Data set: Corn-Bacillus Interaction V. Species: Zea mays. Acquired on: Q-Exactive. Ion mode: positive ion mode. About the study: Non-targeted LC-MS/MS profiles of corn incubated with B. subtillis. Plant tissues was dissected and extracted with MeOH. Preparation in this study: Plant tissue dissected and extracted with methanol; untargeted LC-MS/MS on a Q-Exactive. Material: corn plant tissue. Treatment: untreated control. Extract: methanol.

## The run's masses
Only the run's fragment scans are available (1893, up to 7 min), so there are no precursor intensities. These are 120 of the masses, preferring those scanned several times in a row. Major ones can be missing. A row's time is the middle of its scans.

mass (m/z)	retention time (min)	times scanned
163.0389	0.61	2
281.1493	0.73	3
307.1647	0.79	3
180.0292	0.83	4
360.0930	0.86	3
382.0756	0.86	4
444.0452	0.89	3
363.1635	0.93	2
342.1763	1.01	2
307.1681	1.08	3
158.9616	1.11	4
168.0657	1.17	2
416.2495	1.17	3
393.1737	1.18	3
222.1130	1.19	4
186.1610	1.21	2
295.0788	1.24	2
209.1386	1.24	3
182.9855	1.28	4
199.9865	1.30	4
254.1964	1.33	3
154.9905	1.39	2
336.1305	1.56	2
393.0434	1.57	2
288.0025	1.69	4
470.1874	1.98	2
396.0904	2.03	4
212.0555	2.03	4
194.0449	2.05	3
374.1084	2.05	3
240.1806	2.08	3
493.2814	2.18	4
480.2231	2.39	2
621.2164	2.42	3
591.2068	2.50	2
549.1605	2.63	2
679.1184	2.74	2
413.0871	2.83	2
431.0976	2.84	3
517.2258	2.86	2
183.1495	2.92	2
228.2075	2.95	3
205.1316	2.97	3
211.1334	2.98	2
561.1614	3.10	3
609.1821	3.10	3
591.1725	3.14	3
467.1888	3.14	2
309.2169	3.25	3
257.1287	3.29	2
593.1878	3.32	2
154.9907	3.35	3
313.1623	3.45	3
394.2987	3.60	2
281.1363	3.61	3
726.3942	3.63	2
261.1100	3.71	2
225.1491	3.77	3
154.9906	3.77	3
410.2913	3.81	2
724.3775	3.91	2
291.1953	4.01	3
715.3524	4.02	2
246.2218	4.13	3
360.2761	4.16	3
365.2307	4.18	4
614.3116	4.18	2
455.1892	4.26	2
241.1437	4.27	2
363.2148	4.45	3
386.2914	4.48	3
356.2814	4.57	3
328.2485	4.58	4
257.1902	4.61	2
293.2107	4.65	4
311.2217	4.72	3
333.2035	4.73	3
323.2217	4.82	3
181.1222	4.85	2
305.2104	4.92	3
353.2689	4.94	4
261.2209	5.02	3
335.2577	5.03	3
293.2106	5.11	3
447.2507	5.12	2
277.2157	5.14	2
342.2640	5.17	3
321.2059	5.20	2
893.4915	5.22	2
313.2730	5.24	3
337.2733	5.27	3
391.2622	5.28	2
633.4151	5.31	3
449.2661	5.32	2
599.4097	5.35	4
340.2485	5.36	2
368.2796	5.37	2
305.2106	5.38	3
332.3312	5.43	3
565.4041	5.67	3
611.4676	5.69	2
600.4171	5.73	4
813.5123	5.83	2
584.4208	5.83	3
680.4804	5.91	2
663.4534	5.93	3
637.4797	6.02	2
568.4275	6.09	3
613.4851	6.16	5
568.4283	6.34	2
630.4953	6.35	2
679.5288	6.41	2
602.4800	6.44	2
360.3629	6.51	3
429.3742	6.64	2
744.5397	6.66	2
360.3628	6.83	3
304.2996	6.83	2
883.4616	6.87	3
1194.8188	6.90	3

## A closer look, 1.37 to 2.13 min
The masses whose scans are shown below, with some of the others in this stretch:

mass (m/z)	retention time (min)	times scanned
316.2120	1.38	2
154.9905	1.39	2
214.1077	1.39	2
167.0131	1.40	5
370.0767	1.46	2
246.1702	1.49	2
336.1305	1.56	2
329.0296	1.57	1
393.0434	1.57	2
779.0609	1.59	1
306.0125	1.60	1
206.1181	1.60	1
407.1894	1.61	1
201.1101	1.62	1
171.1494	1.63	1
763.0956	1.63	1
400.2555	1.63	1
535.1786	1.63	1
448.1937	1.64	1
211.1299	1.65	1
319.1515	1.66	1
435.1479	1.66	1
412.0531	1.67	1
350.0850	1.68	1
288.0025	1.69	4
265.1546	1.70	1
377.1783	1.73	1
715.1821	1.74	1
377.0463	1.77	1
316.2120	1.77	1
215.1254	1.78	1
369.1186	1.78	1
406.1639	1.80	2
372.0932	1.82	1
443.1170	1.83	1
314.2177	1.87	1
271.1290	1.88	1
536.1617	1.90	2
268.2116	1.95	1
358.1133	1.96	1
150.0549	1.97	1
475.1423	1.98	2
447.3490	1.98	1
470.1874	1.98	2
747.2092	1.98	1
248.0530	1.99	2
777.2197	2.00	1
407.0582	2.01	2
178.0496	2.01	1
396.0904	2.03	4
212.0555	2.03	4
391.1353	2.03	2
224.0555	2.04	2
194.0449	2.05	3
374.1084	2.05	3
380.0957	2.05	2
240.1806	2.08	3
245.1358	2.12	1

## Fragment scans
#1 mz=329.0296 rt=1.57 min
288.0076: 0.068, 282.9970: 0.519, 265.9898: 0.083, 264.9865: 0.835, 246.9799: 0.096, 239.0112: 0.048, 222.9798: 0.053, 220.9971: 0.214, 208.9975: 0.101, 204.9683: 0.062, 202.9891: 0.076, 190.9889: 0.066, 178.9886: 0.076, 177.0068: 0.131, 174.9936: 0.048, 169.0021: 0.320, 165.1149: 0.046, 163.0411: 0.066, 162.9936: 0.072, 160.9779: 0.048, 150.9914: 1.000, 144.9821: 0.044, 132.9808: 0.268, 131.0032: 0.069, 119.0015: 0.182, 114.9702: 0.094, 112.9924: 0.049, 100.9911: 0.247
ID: Probably not a sample metabolite as such: calcium adduct ion, CaC10H13N2O8+. Confidence 0.66.

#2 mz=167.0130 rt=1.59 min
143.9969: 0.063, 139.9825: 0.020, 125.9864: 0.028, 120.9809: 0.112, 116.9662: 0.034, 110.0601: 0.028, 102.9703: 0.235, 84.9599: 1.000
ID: Likely inorganic or metal-containing ion. Confidence 0.80.

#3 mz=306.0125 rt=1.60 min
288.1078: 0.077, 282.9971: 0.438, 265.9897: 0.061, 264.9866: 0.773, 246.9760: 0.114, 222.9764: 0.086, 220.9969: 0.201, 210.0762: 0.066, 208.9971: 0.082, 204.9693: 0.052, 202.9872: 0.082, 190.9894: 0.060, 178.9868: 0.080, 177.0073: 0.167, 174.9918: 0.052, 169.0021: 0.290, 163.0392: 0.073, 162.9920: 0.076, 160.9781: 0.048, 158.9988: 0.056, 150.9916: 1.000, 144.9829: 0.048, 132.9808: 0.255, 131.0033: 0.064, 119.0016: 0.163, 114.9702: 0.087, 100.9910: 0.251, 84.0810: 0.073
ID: Probably not a sample metabolite as such: iron adduct ion, FeC6H15N2O7Na+. Confidence 0.83.

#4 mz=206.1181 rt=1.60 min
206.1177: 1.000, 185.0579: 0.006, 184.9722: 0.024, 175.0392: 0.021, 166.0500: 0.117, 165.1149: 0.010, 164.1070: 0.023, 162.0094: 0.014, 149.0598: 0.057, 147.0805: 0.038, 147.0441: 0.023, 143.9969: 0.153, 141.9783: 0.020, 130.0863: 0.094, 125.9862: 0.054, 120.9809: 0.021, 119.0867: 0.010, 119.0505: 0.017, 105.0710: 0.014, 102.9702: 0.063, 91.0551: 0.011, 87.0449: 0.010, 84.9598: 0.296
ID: Probably not a sample metabolite as such: calcium adduct ion, CaC6H20N3O2+. Confidence 0.64.

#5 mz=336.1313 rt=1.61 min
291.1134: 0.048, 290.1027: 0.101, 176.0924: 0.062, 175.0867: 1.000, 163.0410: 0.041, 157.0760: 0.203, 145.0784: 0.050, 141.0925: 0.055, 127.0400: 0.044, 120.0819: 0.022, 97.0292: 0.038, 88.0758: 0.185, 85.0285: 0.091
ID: By mass alone: 157.0760 C10H9N2+, 88.0758 C4H10NO+, 85.0285 C4H5O2+.

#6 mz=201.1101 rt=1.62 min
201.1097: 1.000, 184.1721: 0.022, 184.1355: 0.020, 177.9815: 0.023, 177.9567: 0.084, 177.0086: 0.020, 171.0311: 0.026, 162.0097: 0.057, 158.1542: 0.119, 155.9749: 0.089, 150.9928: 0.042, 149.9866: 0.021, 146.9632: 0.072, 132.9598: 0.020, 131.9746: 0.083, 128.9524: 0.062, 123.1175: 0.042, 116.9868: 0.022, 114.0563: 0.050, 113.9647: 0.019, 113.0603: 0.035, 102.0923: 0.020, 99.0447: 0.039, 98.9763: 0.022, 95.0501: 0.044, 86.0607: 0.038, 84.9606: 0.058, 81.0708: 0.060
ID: No confident match or formula.

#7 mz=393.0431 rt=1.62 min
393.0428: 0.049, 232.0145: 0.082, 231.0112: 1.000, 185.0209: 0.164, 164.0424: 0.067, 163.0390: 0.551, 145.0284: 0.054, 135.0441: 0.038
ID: [M+Na]+ of C15H14O11; best candidate, uncertain: 2-O-Caffeoylhydroxycitric acid, O=C(O)CC(O)(C(=O)O)C(OC(=O)C=Cc1ccc(O)c(O)c1)C(=O)O. Confidence 0.59.
Chance of each structure for C15H14O11 [M+Na]+: 2-O-Caffeoylhydroxycitric acid, O=C(O)CC(O)(C(=O)O)C(OC(=O)C=Cc1ccc(O)c(O)c1)C(=O)O: 0.59 | not listed: 0.41
Peak assignments: 393.0428 precursor | 231.0112 C6H8NaO8+ | 185.0209 C9H6NaO3+ | 163.0390 C9H7O3+ | 145.0284 C9H5O2+

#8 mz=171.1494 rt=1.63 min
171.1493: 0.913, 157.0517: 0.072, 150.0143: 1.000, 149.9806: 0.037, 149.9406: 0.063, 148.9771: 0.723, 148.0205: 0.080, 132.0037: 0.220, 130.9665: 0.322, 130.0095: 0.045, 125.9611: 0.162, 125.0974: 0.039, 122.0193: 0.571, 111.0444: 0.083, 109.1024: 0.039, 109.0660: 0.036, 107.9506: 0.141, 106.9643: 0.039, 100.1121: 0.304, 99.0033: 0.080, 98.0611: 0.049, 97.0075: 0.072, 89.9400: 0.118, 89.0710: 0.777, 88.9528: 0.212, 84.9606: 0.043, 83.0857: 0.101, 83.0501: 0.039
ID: Tentative composition C9H19N2O+. This spectrum alone may not be enough to confirm it. Some main peaks are unassigned, so the spectrum may be mixed.

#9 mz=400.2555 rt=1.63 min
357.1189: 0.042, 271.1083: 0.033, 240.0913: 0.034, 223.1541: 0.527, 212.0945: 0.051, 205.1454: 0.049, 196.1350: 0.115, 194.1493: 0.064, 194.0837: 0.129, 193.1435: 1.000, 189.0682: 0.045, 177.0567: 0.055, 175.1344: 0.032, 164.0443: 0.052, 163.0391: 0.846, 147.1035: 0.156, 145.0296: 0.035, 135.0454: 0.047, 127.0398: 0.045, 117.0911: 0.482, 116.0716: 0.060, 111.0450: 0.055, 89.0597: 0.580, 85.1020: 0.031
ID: By mass alone: 117.0911 C6H13O2+, 111.0450 C6H7O2+, 89.0597 C4H9O2+.

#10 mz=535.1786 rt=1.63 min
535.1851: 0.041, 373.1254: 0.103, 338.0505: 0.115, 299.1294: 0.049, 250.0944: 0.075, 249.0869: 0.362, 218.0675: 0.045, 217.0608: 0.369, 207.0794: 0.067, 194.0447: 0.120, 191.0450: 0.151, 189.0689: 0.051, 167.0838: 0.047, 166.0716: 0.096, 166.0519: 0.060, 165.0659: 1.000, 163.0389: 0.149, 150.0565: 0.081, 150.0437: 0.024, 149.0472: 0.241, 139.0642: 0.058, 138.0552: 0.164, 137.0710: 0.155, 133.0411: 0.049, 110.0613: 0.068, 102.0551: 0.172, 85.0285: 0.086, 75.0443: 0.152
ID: Neutral losses: C6H10O5 to 373.1254. By mass alone: 138.0552 C7H8NO2+, 137.0710 C7H9N2O+, 102.0551 C4H8NO2+, 85.0285 C4H5O2+, 75.0443 C3H7O2+.

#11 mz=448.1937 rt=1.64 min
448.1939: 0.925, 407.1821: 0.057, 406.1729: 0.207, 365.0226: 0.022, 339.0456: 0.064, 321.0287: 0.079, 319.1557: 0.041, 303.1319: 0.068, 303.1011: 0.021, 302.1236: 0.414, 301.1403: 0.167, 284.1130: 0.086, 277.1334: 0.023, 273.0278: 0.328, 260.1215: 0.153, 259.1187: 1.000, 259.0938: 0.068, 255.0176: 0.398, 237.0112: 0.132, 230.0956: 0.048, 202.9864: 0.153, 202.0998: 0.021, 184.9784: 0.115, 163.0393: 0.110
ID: Tentative composition C19H26N7O6+. Confidence 0.56.
Peak assignments: 448.1939 precursor | 406.1729 C18H24N5O6+ (loss of CH2N2) | 302.1236 C14H16N5O3+ | 273.0278 C13H7NO6+• | 163.0393 C9H7O3+

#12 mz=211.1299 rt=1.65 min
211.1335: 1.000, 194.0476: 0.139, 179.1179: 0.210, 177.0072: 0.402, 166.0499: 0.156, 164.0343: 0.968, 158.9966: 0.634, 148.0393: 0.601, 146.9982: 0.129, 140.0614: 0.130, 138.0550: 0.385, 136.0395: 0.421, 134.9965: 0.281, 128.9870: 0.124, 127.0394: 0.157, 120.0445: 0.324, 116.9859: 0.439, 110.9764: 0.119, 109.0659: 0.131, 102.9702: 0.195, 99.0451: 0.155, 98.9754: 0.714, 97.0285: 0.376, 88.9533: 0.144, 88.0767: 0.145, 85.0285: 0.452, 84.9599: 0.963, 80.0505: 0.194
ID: Unassigned.

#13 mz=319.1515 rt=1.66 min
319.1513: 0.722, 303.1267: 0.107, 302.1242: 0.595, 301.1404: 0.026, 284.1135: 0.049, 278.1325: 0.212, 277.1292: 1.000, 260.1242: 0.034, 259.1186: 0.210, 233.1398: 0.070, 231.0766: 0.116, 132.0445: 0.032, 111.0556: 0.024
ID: Tentative composition C14H19N6O3+. Confidence 0.77.
Peak assignments: 319.1513 precursor | 302.1242 C14H16N5O3+ (loss of NH3) | 284.1135 C14H14N5O2+ (loss of H2O + NH3) | 277.1292 C13H17N4O3+ (loss of CH2N2) | 259.1186 C13H15N4O2+ (loss of CH4N2O) | 233.1398 C12H17N4O+ (loss of C2H2N2O2) | 231.0766 C12H11N2O3+ (loss of C2H8N4)

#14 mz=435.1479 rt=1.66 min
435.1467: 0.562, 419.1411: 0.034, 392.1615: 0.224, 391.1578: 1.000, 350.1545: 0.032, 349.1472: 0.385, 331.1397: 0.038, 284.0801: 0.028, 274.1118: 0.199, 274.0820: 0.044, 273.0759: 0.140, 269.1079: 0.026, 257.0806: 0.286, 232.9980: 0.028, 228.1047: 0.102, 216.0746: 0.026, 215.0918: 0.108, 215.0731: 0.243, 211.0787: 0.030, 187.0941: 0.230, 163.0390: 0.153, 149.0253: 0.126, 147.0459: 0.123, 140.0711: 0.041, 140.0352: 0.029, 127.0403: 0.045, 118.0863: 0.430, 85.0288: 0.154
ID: Neutral losses: CO2 to 391.1578, C3H2O3 to 349.1472. By mass alone: 118.0863 C5H12NO2+, 85.0288 C4H5O2+.

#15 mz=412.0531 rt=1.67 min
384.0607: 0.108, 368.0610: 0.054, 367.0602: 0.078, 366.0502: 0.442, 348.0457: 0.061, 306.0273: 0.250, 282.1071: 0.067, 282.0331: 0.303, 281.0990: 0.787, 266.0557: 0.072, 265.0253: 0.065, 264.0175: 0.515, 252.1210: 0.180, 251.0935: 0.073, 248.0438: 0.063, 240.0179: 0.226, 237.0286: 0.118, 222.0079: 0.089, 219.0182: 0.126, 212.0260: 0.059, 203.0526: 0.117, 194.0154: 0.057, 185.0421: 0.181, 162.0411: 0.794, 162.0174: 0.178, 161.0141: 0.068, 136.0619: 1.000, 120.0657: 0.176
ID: By mass alone: 162.0411 C6H4N5O+, 136.0619 C5H6N5+, 120.0657 C4H10NO3+.

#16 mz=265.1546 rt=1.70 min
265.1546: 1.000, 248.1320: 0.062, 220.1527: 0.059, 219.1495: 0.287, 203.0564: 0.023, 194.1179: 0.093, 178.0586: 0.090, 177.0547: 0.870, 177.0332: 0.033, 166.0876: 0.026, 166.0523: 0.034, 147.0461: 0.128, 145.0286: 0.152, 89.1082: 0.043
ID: [M+H]+ of C14H20N2O3, probably Feruloylputrescine, COc1cc(C=CC(=O)NCCCCN)ccc1O. Confidence 0.75. Class: Cinnamic acids and derivatives.
Chance of each structure for C14H20N2O3 [M+H]+: Feruloylputrescine, COc1cc(C=CC(=O)NCCCCN)ccc1O: 0.75 | not listed: 0.25
Peak assignments: 265.1546 precursor | 219.1495 C13H19N2O+ (loss of CH2O2) | 194.1179 C11H16NO2+ (loss of C3H5NO) | 177.0547 C10H9O3+ feruloyl acylium | 145.0286 C9H5O2+ | 89.1082 C4H13N2+ (piece *NCCCCN)

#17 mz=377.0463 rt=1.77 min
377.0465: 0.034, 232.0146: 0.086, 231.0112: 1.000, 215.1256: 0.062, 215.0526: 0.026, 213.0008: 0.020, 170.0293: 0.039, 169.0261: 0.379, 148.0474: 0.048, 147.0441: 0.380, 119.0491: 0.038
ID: [M+Na]+ of C15H14O10; best candidate, uncertain: O=C(O)CC(O)(C(=O)O)C(OC(=O)C=Cc1ccc(O)cc1)C(=O)O. Confidence 0.61.
Chance of each structure for C15H14O10 [M+Na]+: O=C(O)CC(O)(C(=O)O)C(OC(=O)C=Cc1ccc(O)cc1)C(=O)O: 0.61 | not listed: 0.39
Peak assignments: 377.0465 precursor | 231.0112 C6H8NaO8+ | 169.0261 C9H6NaO2+ | 147.0441 C9H7O2+

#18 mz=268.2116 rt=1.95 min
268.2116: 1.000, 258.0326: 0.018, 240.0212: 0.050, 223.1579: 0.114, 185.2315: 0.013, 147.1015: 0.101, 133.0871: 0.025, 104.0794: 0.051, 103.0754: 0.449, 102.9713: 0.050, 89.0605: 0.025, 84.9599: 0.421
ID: Tentative composition C12H30NO5+. This scan alone may not settle the call.

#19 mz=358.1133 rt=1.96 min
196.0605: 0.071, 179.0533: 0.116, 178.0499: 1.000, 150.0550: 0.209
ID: [M+H]+ of C15H19NO9; probably HMBOA + O-Hex, COc1ccc2c(c1)OC(OC1OC(CO)C(O)C(O)C1O)C(=O)N2 or a near isomer. Confidence 0.75.
Peak assignments: 196.0605 C9H10NO4+ | 178.0499 C9H8NO3+ | 150.0550 C8H8NO2+

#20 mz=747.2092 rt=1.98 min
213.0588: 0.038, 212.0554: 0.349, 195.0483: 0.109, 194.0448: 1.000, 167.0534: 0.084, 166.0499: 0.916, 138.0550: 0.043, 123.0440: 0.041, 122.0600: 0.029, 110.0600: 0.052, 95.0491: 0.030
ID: Tentative composition C30H39N2O20+. Confidence 0.88.
Peak assignments: 212.0554 C9H10NO5+ | 194.0448 C9H8NO4+ | 166.0499 C8H8NO3+ | 138.0550 C7H8NO2+ | 123.0440 C7H7O2+ | 110.0600 C6H8NO+

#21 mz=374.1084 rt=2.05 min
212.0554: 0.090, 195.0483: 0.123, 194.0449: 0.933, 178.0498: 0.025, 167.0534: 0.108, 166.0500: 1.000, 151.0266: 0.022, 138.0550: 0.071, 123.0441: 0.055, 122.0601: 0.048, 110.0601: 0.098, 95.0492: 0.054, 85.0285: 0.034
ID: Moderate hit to DIMBOA + O-Hex, COc1ccc2c(c1)OC(OC1OC(CO)C(O)C(O)C1O)C(=O)N2O; C15H19NO10 as [M+H]+. The formula is firmer than the structure.
Peak assignments: 212.0554 C9H10NO5+ | 194.0449 C9H8NO4+ | 178.0498 C9H8NO3+ | 166.0500 C8H8NO3+ | 138.0550 C7H8NO2+ | 122.0601 C7H8NO+ | 110.0601 C6H8NO+ | 95.0492 C6H7O+ | 85.0285 C4H5O2+

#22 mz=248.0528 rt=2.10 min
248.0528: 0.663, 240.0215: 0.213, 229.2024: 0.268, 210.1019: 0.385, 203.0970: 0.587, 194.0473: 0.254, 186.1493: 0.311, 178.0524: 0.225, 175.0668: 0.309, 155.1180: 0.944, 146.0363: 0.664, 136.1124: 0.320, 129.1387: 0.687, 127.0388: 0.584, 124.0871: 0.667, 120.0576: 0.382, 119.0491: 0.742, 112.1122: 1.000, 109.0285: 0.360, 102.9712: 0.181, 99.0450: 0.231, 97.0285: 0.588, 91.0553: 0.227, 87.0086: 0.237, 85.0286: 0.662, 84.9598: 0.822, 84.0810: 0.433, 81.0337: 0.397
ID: Tentative composition C10H11NNaO5+. This scan alone may not settle the call. Some main peaks are unassigned, so the spectrum may be mixed.

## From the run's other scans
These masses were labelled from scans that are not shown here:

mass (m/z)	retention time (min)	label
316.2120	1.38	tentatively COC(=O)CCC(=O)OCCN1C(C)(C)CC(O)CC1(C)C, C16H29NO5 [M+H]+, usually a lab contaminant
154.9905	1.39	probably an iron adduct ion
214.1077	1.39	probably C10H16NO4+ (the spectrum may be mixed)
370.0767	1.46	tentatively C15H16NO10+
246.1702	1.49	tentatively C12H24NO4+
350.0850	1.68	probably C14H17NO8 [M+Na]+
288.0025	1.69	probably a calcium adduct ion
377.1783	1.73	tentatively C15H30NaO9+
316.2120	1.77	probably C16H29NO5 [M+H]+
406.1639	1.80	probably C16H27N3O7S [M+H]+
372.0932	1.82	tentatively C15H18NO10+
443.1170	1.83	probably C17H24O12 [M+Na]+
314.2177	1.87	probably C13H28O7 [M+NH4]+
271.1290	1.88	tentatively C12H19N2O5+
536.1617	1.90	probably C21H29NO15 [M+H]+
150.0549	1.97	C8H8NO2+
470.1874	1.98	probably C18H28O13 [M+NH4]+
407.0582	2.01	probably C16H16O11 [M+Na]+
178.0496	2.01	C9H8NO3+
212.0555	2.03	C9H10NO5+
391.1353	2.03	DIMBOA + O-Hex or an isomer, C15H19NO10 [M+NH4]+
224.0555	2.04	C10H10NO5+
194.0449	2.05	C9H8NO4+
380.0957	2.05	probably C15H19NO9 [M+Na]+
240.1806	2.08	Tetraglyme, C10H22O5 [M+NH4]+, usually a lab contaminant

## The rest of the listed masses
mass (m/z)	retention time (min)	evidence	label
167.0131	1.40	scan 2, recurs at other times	probably an inorganic or metal-containing ion (perhaps background, or a peak's tail)
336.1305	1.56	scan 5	no label
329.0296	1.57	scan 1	probably a calcium adduct ion
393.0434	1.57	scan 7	tentatively 2-O-Caffeoylhydroxycitric acid, C15H14O11 [M+Na]+
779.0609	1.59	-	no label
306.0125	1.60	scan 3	probably an iron adduct ion
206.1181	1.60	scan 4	probably a calcium adduct ion
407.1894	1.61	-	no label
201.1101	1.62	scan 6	no label
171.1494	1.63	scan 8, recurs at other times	tentatively C9H19N2O+ (the spectrum may be mixed) (perhaps background, or a peak's tail)
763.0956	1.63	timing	probably [2M+Na]+ of the molecule that gives 393.0434 (tentatively 2-O-Caffeoylhydroxycitric acid)
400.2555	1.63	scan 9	no label
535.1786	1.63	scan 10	no label
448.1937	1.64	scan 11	tentatively C19H26N7O6+
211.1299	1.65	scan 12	no label
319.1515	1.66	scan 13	tentatively C14H19N6O3+
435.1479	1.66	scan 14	no label
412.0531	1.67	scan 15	no label
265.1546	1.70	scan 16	likely Feruloylputrescine, C14H20N2O3 [M+H]+
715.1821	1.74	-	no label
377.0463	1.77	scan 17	tentatively O=C(O)CC(O)(C(=O)O)C(OC(=O)C=Cc1ccc(O)cc1)C(=O)O, C15H14O10 [M+Na]+
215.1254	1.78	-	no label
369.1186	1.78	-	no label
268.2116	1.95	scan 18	tentatively C12H30NO5+
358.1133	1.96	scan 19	likely HMBOA + O-Hex or an isomer, C15H19NO9 [M+H]+
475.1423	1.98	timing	probably [M+Na]+ of the molecule that gives 470.1874 (C18H28O13)
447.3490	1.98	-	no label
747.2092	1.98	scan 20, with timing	probably [2M+H]+ of the molecule that gives 391.1353 (DIMBOA + O-Hex or an isomer)
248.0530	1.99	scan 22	tentatively C10H11NNaO5+ (the spectrum may be mixed)
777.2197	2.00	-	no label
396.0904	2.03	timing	probably [M+Na]+ of the molecule that gives 391.1353 (DIMBOA + O-Hex or an isomer)
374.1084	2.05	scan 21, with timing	probably [M+H]+ of the molecule that gives 391.1353 (DIMBOA + O-Hex or an isomer)
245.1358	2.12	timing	probably [M+Na]+ of the molecule that gives 240.1806 (Tetraglyme), usually a lab contaminant

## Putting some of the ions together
- At 1.57 min, 2 masses probably come from one molecule, tentatively 2-O-Caffeoylhydroxycitric acid (C15H14O11): 393.0434 [M+Na]+ and 763.0956 [2M+Na]+.
- At 1.98 min, 2 masses probably come from one molecule, C18H28O13: 470.1874 [M+NH4]+ and 475.1423 [M+Na]+.
- At 2.03 min, 4 masses probably come from one molecule, DIMBOA + O-Hex or an isomer (C15H19NO10): 391.1353 [M+NH4]+, 374.1084 [M+H]+, 396.0904 [M+Na]+ and 747.2092 [2M+H]+.
- At 2.08 min, 2 masses probably come from one molecule, Tetraglyme (C10H22O5), usually a lab contaminant: 240.1806 [M+NH4]+ and 245.1358 [M+Na]+.